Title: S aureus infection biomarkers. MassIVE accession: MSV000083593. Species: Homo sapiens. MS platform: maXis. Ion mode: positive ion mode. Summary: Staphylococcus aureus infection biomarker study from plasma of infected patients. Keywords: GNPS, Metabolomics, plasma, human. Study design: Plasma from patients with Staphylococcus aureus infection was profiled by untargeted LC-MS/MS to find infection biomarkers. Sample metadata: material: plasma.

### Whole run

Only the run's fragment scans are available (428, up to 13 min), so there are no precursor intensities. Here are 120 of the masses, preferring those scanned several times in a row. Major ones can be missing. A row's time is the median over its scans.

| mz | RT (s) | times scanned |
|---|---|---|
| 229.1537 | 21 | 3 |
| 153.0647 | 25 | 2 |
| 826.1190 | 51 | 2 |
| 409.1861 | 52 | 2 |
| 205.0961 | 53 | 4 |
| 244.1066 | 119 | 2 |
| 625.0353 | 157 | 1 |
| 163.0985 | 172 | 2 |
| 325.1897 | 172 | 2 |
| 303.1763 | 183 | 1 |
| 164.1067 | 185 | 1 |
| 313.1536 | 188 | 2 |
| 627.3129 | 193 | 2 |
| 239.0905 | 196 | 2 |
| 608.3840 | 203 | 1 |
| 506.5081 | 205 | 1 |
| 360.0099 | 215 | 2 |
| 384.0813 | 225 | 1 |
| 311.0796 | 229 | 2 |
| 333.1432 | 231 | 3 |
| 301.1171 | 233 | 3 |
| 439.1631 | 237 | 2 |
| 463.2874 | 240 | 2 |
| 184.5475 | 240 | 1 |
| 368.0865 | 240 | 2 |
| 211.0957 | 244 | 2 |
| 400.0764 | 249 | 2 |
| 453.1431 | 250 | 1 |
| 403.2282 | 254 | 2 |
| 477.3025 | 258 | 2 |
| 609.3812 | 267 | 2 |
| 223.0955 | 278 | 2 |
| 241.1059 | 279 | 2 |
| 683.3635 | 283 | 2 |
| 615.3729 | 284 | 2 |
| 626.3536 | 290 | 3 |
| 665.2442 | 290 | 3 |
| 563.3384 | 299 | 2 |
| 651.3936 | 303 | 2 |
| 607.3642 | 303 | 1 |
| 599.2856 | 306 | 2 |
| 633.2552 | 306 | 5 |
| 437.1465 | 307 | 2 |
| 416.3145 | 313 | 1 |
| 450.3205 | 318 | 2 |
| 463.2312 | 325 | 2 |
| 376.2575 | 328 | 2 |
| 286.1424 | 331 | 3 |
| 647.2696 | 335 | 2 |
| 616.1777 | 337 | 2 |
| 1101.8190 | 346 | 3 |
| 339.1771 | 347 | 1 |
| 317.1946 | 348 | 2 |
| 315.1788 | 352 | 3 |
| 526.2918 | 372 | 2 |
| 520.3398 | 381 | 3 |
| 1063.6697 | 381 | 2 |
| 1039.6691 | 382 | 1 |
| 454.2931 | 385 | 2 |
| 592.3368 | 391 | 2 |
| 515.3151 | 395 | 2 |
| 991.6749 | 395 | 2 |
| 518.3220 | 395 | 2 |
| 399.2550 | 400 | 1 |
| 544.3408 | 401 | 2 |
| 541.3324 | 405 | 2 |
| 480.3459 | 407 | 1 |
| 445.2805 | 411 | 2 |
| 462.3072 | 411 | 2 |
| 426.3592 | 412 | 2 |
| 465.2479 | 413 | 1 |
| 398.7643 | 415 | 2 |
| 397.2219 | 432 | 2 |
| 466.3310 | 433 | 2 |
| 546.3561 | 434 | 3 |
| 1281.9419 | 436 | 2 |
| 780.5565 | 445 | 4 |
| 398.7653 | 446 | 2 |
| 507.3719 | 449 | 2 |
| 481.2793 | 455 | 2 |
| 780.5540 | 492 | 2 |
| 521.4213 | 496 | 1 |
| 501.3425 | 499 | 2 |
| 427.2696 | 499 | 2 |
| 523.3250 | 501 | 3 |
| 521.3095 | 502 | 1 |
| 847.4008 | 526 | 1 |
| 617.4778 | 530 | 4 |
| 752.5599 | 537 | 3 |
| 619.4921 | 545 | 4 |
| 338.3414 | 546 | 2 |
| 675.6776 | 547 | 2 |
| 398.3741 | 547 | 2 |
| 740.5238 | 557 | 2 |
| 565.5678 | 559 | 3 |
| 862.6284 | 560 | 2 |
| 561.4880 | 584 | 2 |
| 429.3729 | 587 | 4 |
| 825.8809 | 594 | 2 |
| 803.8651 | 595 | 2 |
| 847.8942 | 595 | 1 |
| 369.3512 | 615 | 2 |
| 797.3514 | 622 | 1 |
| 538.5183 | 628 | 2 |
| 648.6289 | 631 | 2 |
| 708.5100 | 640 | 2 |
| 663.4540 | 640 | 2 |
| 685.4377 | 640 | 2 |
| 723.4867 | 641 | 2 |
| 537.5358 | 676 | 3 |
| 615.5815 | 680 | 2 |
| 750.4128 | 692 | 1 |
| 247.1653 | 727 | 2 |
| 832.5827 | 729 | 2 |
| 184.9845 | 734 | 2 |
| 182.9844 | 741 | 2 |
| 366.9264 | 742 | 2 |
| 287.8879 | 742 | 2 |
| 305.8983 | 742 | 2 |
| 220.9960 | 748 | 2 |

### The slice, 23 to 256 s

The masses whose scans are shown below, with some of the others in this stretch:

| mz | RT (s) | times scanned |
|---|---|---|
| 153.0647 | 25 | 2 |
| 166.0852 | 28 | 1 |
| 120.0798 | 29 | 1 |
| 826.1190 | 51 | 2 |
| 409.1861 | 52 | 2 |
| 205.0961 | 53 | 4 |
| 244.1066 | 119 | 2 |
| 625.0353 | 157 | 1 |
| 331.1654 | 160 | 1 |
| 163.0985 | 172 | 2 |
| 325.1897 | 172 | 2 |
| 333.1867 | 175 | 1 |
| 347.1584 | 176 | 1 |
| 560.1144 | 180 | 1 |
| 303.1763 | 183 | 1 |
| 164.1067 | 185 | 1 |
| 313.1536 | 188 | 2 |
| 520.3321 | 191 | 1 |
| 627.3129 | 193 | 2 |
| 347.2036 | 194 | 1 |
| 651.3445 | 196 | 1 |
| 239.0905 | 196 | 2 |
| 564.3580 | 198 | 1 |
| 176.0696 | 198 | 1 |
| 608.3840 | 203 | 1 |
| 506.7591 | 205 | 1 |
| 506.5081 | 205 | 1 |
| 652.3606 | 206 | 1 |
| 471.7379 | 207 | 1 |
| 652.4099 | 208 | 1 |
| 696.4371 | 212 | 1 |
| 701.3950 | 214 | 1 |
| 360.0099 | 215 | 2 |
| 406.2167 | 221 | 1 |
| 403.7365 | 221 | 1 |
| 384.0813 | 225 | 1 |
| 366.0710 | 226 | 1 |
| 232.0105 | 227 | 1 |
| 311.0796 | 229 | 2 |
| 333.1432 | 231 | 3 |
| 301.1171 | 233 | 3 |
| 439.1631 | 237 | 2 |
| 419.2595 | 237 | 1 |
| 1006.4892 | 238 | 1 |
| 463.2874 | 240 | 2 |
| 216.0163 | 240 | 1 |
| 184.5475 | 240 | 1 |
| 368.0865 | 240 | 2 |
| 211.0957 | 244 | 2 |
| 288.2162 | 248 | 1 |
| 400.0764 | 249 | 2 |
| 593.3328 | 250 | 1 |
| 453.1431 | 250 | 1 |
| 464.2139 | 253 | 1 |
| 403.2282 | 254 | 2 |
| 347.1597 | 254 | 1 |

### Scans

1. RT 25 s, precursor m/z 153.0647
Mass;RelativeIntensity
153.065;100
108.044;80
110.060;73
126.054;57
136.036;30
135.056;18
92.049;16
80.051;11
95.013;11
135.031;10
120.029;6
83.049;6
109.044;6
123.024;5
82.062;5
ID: C7H8N2O2, seen as [M+H]+; assigned to N1-Methyl-2-pyridone-5-carboxamide, Cn1cc(C(N)=O)ccc1=O. (p = 0.94). Class: Pyridines and derivatives.
Candidates for C7H8N2O2 [M+H]+, with the chance of each: N1-Methyl-2-pyridone-5-carboxamide, Cn1cc(C(N)=O)ccc1=O (0.94) | other (0.06)

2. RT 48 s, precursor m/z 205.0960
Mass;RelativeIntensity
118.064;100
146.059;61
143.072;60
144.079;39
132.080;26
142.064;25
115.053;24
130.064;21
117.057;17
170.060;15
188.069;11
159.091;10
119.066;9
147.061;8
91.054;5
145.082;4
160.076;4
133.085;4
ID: Neutral formula C11H12N2O2 ([M+H]+); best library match Tryptophan, SMILES NC(Cc1c[nH]c2ccccc12)C(=O)O. Compound class: Organoheterocyclic compounds / Indoles and derivatives.

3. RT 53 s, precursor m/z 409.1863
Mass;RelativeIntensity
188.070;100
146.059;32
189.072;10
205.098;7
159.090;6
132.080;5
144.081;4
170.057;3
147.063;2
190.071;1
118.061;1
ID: Assigned product ions: 188.070 C11H10NO2+, 159.090 C10H11N2+, 146.059 C9H8NO+, 132.080 C9H10N+. Composition C22H25N4O4+; not identified further. (p = 0.99) Class: Indoles and derivatives.

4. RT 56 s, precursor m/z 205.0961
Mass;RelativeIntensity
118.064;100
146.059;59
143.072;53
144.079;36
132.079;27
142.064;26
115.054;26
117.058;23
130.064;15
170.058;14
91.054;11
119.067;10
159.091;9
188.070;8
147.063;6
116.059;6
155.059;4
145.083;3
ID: [M+H]+ of Tryptophan (C11H12N2O2); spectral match. c1cccc2[nH]cc(CC(N)C(=O)O)c12. Belongs to Indoles and derivatives.

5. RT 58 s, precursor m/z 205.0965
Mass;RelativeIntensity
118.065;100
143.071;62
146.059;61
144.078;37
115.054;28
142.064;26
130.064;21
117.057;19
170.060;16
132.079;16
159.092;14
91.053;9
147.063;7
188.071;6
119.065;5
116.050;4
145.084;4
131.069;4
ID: Putatively Tryptophan (C11H12N2O2, [M+H]+): c1ccc2[nH]cc(CC(N)C(=O)O)c2c1. Class: Organoheterocyclic compounds > Indoles and derivatives.

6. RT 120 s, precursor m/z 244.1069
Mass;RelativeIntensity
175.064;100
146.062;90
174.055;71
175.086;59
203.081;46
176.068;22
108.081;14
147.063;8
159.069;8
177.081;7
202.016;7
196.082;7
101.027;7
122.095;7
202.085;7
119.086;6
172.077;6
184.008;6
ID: Reads as calcium adduct ion (CaC9H20N2O3+). (p = 0.60)

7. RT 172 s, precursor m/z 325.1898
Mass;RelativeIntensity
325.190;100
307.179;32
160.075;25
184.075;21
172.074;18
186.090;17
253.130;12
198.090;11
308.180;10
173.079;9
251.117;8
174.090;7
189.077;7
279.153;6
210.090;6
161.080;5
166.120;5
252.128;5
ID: Fragments: 307.179 C20H23N2O+, 186.090 C12H12NO+, 172.074 C11H10NO+, 160.075 C10H10NO+. Level 2: Quinidine | C20H24N2O2 | [M+H]+ | c1cc(C(O)C2CC3CCN2CC3C=C)c2cc(OC)ccc2n1. Belongs to Alkaloids and derivatives / Cinchona alkaloids.

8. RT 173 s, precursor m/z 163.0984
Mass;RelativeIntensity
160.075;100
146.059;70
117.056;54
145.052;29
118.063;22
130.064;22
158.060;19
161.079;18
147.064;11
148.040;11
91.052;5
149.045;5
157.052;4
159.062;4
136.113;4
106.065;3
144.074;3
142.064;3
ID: Losses from the precursor: C2H6O to 117.056. Candidate ion formulas, none certain: C8H11N4+ 0.11.

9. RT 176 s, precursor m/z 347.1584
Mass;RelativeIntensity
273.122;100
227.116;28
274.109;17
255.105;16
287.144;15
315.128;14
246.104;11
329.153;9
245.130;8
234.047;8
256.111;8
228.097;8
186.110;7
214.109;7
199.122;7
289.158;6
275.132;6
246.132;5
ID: Likely formula C18H22N2O5 ([M+H]+, ion C18H23N2O5+). (p = 0.92)

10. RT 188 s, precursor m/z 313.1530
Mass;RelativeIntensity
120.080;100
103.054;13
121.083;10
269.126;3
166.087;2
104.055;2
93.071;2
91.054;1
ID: Assigned ions: 120.080 C8H10N+, 103.054 C8H7+. Phe-Phe, NC(Cc1ccccc1)C(=O)NC(Cc1ccccc1)C(=O)O or a close isomer (C18H20N2O3, [M+H]+). (p = 0.96) Class: Carboxylic acids and derivatives.

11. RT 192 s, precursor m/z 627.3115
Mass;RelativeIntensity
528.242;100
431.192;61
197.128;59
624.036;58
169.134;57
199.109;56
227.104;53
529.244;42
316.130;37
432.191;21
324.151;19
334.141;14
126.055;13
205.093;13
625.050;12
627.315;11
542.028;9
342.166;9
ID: Likely formula C31H42N6O8 ([M+H]+, ion C31H43N6O8+). (p = 0.95). Class: Polypeptides.
Candidates for C31H42N6O8 [M+H]+, with the chance of each: CC(C)C(N)C(=O)N1CCCC1C(=O)N1CCCC1C(=O)NC(CCC(=O)O)C(=O)NC(Cc1c[nH]c2ccccc12)C(=O)O (in silico) (0.23) | other (0.77)

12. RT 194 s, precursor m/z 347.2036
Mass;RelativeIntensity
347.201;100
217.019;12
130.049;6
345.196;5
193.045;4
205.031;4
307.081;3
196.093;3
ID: Tentative composition C20H28NO4+. What was isolated is the M+1 isotope of that ion.

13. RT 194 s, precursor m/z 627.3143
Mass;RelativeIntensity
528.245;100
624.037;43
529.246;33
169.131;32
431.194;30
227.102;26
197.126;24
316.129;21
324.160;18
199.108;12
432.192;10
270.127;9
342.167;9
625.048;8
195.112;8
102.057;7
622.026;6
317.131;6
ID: Likely formula C31H42N6O8 ([M+H]+, ion C31H43N6O8+). (p = 0.94). Class: Polypeptides.
Candidates for C31H42N6O8 [M+H]+, with the chance of each: CC(C)C(N)C(=O)N1CCCC1C(=O)N1CCCC1C(=O)NC(CCC(=O)O)C(=O)NC(Cc1c[nH]c2ccccc12)C(=O)O (in silico) (0.23) | other (0.77)

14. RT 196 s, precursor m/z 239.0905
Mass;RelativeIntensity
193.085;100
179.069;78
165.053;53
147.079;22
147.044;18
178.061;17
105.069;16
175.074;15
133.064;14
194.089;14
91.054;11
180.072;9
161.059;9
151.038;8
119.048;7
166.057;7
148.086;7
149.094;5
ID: Fragment formulas: 193.085 C11H13O3+, 179.069 C10H11O3+, 165.053 C9H9O3+, 147.079 C10H11O+. Likely formula C12H14O5 ([M+H]+, ion C12H15O5+). (p = 0.77).
Candidates for C12H14O5 [M+H]+, with the chance of each: 3-carboxy-4-methyl-5-propylene-2-furanpropanoic acid, CC=Cc1oc(CCC(=O)O)c(C(=O)O)c1C (0.40) | 3,4-dimethyl-5-carboxyethyl-2-furanacrylic acid, Cc1c(C=CC(=O)O)oc(CCC(=O)O)c1C (0.05) | other (0.55)

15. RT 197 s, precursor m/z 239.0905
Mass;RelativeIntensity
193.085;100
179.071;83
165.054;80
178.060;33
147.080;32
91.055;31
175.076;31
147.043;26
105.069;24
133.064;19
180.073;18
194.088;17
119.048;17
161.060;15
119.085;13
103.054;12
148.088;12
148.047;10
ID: Likely formula C12H14O5 ([M+H]+, ion C12H15O5+). (p = 0.75).
Candidates for C12H14O5 [M+H]+, with the chance of each: 3-carboxy-4-methyl-5-propylene-2-furanpropanoic acid, CC=Cc1oc(CCC(=O)O)c(C(=O)O)c1C (0.40) | 3,4-dimethyl-5-carboxyethyl-2-furanacrylic acid, Cc1c(C=CC(=O)O)oc(CCC(=O)O)c1C (0.05) | other (0.55)

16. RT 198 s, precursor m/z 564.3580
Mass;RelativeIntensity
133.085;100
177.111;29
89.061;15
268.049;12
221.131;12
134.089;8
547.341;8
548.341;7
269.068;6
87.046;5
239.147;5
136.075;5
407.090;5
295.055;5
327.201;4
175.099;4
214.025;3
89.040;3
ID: Peaks explained: 177.111 C8H17O4+, 133.085 C6H13O3+. Likely dodecaethylene glycol, OCCOCCOCCOCCOCCOCCOCCOCCOCCOCCOCCOCCO (C24H50O13, [M+NH4]+). (p = 0.75). Class: Organooxygen compounds.
Candidates for C24H50O13 [M+NH4]+, with the chance of each: dodecaethylene glycol, OCCOCCOCCOCCOCCOCCOCCOCCOCCOCCOCCOCCO (0.75) | other (0.25)

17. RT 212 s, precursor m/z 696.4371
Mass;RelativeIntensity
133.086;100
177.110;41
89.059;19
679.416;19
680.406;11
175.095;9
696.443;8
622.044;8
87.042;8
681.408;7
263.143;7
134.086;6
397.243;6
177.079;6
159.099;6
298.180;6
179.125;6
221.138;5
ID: Assigned ions: 177.110 C8H17O4+, 133.086 C6H13O3+. Likely HO-PEG15-OH, OCCOCCOCCOCCOCCOCCOCCOCCOCCOCCOCCOCCOCCOCCOCCO (C30H62O16, [M+NH4]+). (p = 0.74). Class: Organooxygen compounds.
Candidates for C30H62O16 [M+NH4]+, with the chance of each: HO-PEG15-OH, OCCOCCOCCOCCOCCOCCOCCOCCOCCOCCOCCOCCOCCOCCOCCO (0.74) | other (0.26)

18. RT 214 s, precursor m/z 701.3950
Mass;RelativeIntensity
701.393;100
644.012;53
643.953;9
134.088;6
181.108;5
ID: Comes out with scan 17, and together they fit one molecule, C30H62O16, as [M+NH4]+ there and [M+Na]+ here. That would make the ion C30H62NaO16+.

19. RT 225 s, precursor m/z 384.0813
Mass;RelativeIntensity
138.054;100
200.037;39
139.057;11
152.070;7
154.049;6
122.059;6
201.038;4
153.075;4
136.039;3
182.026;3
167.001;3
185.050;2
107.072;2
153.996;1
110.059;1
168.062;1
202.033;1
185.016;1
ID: C16H15F2N3O4S, seen as [M+H]+. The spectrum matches Pantoprazole, c1cnc(CS(=O)c2nc3cc(OC(F)F)ccc3[nH]2)c(OC)c1OC (MSI level 2). Compound class: Organoheterocyclic compounds / Benzimidazoles.

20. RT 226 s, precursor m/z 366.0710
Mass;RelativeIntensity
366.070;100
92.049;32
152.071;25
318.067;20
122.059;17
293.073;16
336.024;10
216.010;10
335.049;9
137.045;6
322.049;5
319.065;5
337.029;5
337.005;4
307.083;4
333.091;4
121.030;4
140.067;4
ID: Composition C16H14F2N3O3S+; not identified further. (p = 1.00) Class: Benzimidazoles.

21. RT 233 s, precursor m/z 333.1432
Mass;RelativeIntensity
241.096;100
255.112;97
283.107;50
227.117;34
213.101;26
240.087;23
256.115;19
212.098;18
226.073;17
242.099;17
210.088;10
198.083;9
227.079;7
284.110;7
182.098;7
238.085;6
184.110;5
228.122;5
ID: Fragment formulas: 283.107 C16H15N2O3+, 255.112 C15H15N2O2+, 241.096 C14H13N2O2+, 227.117 C14H15N2O+. Likely formula C17H20N2O5 ([M+H]+, ion C17H21N2O5+). (p = 0.92)

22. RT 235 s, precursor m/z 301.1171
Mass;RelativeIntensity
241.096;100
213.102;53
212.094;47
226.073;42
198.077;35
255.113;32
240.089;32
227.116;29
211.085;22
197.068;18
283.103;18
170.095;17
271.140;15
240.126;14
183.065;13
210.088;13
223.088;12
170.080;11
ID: Likely formula C16H16N2O4 ([M+H]+, ion C16H17N2O4+). (p = 0.92)

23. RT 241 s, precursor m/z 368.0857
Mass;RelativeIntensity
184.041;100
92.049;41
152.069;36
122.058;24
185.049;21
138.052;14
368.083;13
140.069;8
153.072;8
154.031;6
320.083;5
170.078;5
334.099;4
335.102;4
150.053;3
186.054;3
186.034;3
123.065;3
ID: Formula C16H15F2N3O3S, ion [M+H]+. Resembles Pantoprazole sulfide (c1(CSc2nc3cc(OC(F)F)ccc3[nH]2)nccc(OC)c1OC) but not peak for peak; possibly an isomer.

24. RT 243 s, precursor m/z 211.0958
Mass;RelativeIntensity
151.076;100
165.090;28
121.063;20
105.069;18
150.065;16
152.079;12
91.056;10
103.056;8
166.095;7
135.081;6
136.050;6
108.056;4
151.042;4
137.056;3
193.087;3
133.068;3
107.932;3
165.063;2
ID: Level 3: related to the [M+H]+ ion of 46-dimethylcurvulinic acid, CC(=O)c1c(O)c(C)c(O)c(C)c1CC(=O)O, with -CO (-27.9949 Da). That gives C11H14O4 ([M+H]+). The formula is firmer than the structure.

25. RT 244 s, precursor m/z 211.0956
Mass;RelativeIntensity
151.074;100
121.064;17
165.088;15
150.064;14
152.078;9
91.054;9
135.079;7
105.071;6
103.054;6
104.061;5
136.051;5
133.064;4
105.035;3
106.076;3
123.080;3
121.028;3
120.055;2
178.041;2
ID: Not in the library, but it fragments like 46-dimethylcurvulinic acid (CC(=O)c1c(O)c(C)c(O)c(C)c1CC(=O)O) offset by -27.9949 = -CO. Likely C11H14O4, observed as [M+H]+. The formula is firmer than the structure.

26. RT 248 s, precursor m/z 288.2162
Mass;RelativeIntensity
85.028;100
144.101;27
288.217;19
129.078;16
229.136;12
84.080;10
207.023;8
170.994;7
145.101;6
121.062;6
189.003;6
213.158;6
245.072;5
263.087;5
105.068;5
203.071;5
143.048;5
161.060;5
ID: Composition C15H30NO4+; not identified further. (p = 0.99) Class: Fatty Acyls.

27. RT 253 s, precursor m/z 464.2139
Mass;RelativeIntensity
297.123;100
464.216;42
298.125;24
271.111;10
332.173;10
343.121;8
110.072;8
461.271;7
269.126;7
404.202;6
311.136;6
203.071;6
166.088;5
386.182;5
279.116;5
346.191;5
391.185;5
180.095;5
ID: Losses from the precursor: C5H8O4 to 332.173. Likely formula C26H29N3O5 ([M+H]+, ion C26H30N3O5+). (p = 0.80) Class: Tetrapyrroles and derivatives.

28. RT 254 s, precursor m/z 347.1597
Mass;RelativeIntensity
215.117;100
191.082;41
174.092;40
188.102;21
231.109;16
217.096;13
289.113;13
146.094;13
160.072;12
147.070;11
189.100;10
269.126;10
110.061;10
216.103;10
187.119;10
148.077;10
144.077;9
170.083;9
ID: Composition C18H23N2O5+; not identified further. (p = 0.91)

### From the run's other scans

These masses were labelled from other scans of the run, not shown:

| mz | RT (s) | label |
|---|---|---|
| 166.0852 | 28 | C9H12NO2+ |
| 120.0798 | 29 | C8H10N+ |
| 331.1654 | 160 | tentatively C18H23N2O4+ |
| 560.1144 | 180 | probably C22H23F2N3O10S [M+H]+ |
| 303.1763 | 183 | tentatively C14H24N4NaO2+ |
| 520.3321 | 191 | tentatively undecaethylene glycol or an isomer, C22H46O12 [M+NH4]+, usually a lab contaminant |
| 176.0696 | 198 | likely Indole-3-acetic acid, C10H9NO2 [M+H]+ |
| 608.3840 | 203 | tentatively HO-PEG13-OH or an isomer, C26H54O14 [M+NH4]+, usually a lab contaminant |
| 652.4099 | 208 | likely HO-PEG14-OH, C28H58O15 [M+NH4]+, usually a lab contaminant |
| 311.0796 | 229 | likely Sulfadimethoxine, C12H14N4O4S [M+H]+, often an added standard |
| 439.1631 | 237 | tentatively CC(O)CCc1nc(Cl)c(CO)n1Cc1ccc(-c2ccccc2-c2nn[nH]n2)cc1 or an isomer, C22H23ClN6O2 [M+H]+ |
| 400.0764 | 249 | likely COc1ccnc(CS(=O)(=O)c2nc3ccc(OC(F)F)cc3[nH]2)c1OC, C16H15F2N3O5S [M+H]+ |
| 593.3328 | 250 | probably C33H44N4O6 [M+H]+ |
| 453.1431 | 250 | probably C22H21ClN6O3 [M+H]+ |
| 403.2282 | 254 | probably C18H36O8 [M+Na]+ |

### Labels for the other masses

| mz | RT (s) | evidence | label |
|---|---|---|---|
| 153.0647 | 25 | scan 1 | N1-Methyl-2-pyridone-5-carboxamide, C7H8N2O2 [M+H]+ |
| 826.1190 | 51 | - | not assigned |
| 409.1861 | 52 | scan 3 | C22H25N4O4+ |
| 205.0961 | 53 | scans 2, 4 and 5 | putatively Tryptophan, C11H12N2O2 [M+H]+ |
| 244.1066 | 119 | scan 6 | probably a calcium adduct ion |
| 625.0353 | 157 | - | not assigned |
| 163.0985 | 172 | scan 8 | not assigned |
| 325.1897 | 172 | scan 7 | putatively Quinidine, C20H24N2O2 [M+H]+ |
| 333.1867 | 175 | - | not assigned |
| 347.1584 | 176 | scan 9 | probably C18H22N2O5 [M+H]+ |
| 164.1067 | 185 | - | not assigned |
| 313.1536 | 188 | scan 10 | Phe-Phe or an isomer, C18H20N2O3 [M+H]+ |
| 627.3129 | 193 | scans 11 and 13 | probably C31H42N6O8 [M+H]+ |
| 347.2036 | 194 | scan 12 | perhaps an isotope peak of C20H28NO4+ |
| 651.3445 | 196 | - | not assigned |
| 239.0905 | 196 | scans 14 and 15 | probably C12H14O5 [M+H]+ |
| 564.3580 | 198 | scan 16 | likely dodecaethylene glycol, C24H50O13 [M+NH4]+, usually a lab contaminant |
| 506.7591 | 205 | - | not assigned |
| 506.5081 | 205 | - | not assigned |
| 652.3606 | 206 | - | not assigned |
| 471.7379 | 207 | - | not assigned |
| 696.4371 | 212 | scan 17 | likely HO-PEG15-OH, C30H62O16 [M+NH4]+, usually a lab contaminant |
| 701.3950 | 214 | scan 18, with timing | probably [M+Na]+ of the molecule that gives 696.4371 (likely HO-PEG15-OH), usually a lab contaminant |
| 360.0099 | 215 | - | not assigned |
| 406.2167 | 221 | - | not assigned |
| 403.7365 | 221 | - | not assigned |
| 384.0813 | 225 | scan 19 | putatively Pantoprazole, C16H15F2N3O4S [M+H]+ |
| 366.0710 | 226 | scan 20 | C16H14F2N3O3S+ |
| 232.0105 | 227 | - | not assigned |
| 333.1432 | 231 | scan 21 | probably C17H20N2O5 [M+H]+ |
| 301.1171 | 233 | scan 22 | probably C16H16N2O4 [M+H]+ |
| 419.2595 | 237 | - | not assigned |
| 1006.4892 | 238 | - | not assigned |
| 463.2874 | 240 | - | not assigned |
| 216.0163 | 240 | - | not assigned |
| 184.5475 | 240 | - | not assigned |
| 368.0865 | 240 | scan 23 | tentatively Pantoprazole sulfide or an isomer, C16H15F2N3O3S [M+H]+ |
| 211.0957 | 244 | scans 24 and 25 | probably C11H14O4 [M+H]+ |
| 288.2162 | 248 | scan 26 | C15H30NO4+ |
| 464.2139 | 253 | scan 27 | probably C26H29N3O5 [M+H]+ |
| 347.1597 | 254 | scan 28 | C18H23N2O5+ |

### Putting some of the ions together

- At 212 s, 2 masses probably come from one molecule, likely HO-PEG15-OH (C30H62O16), usually a lab contaminant: 696.4371 [M+NH4]+ and 701.3950 [M+Na]+.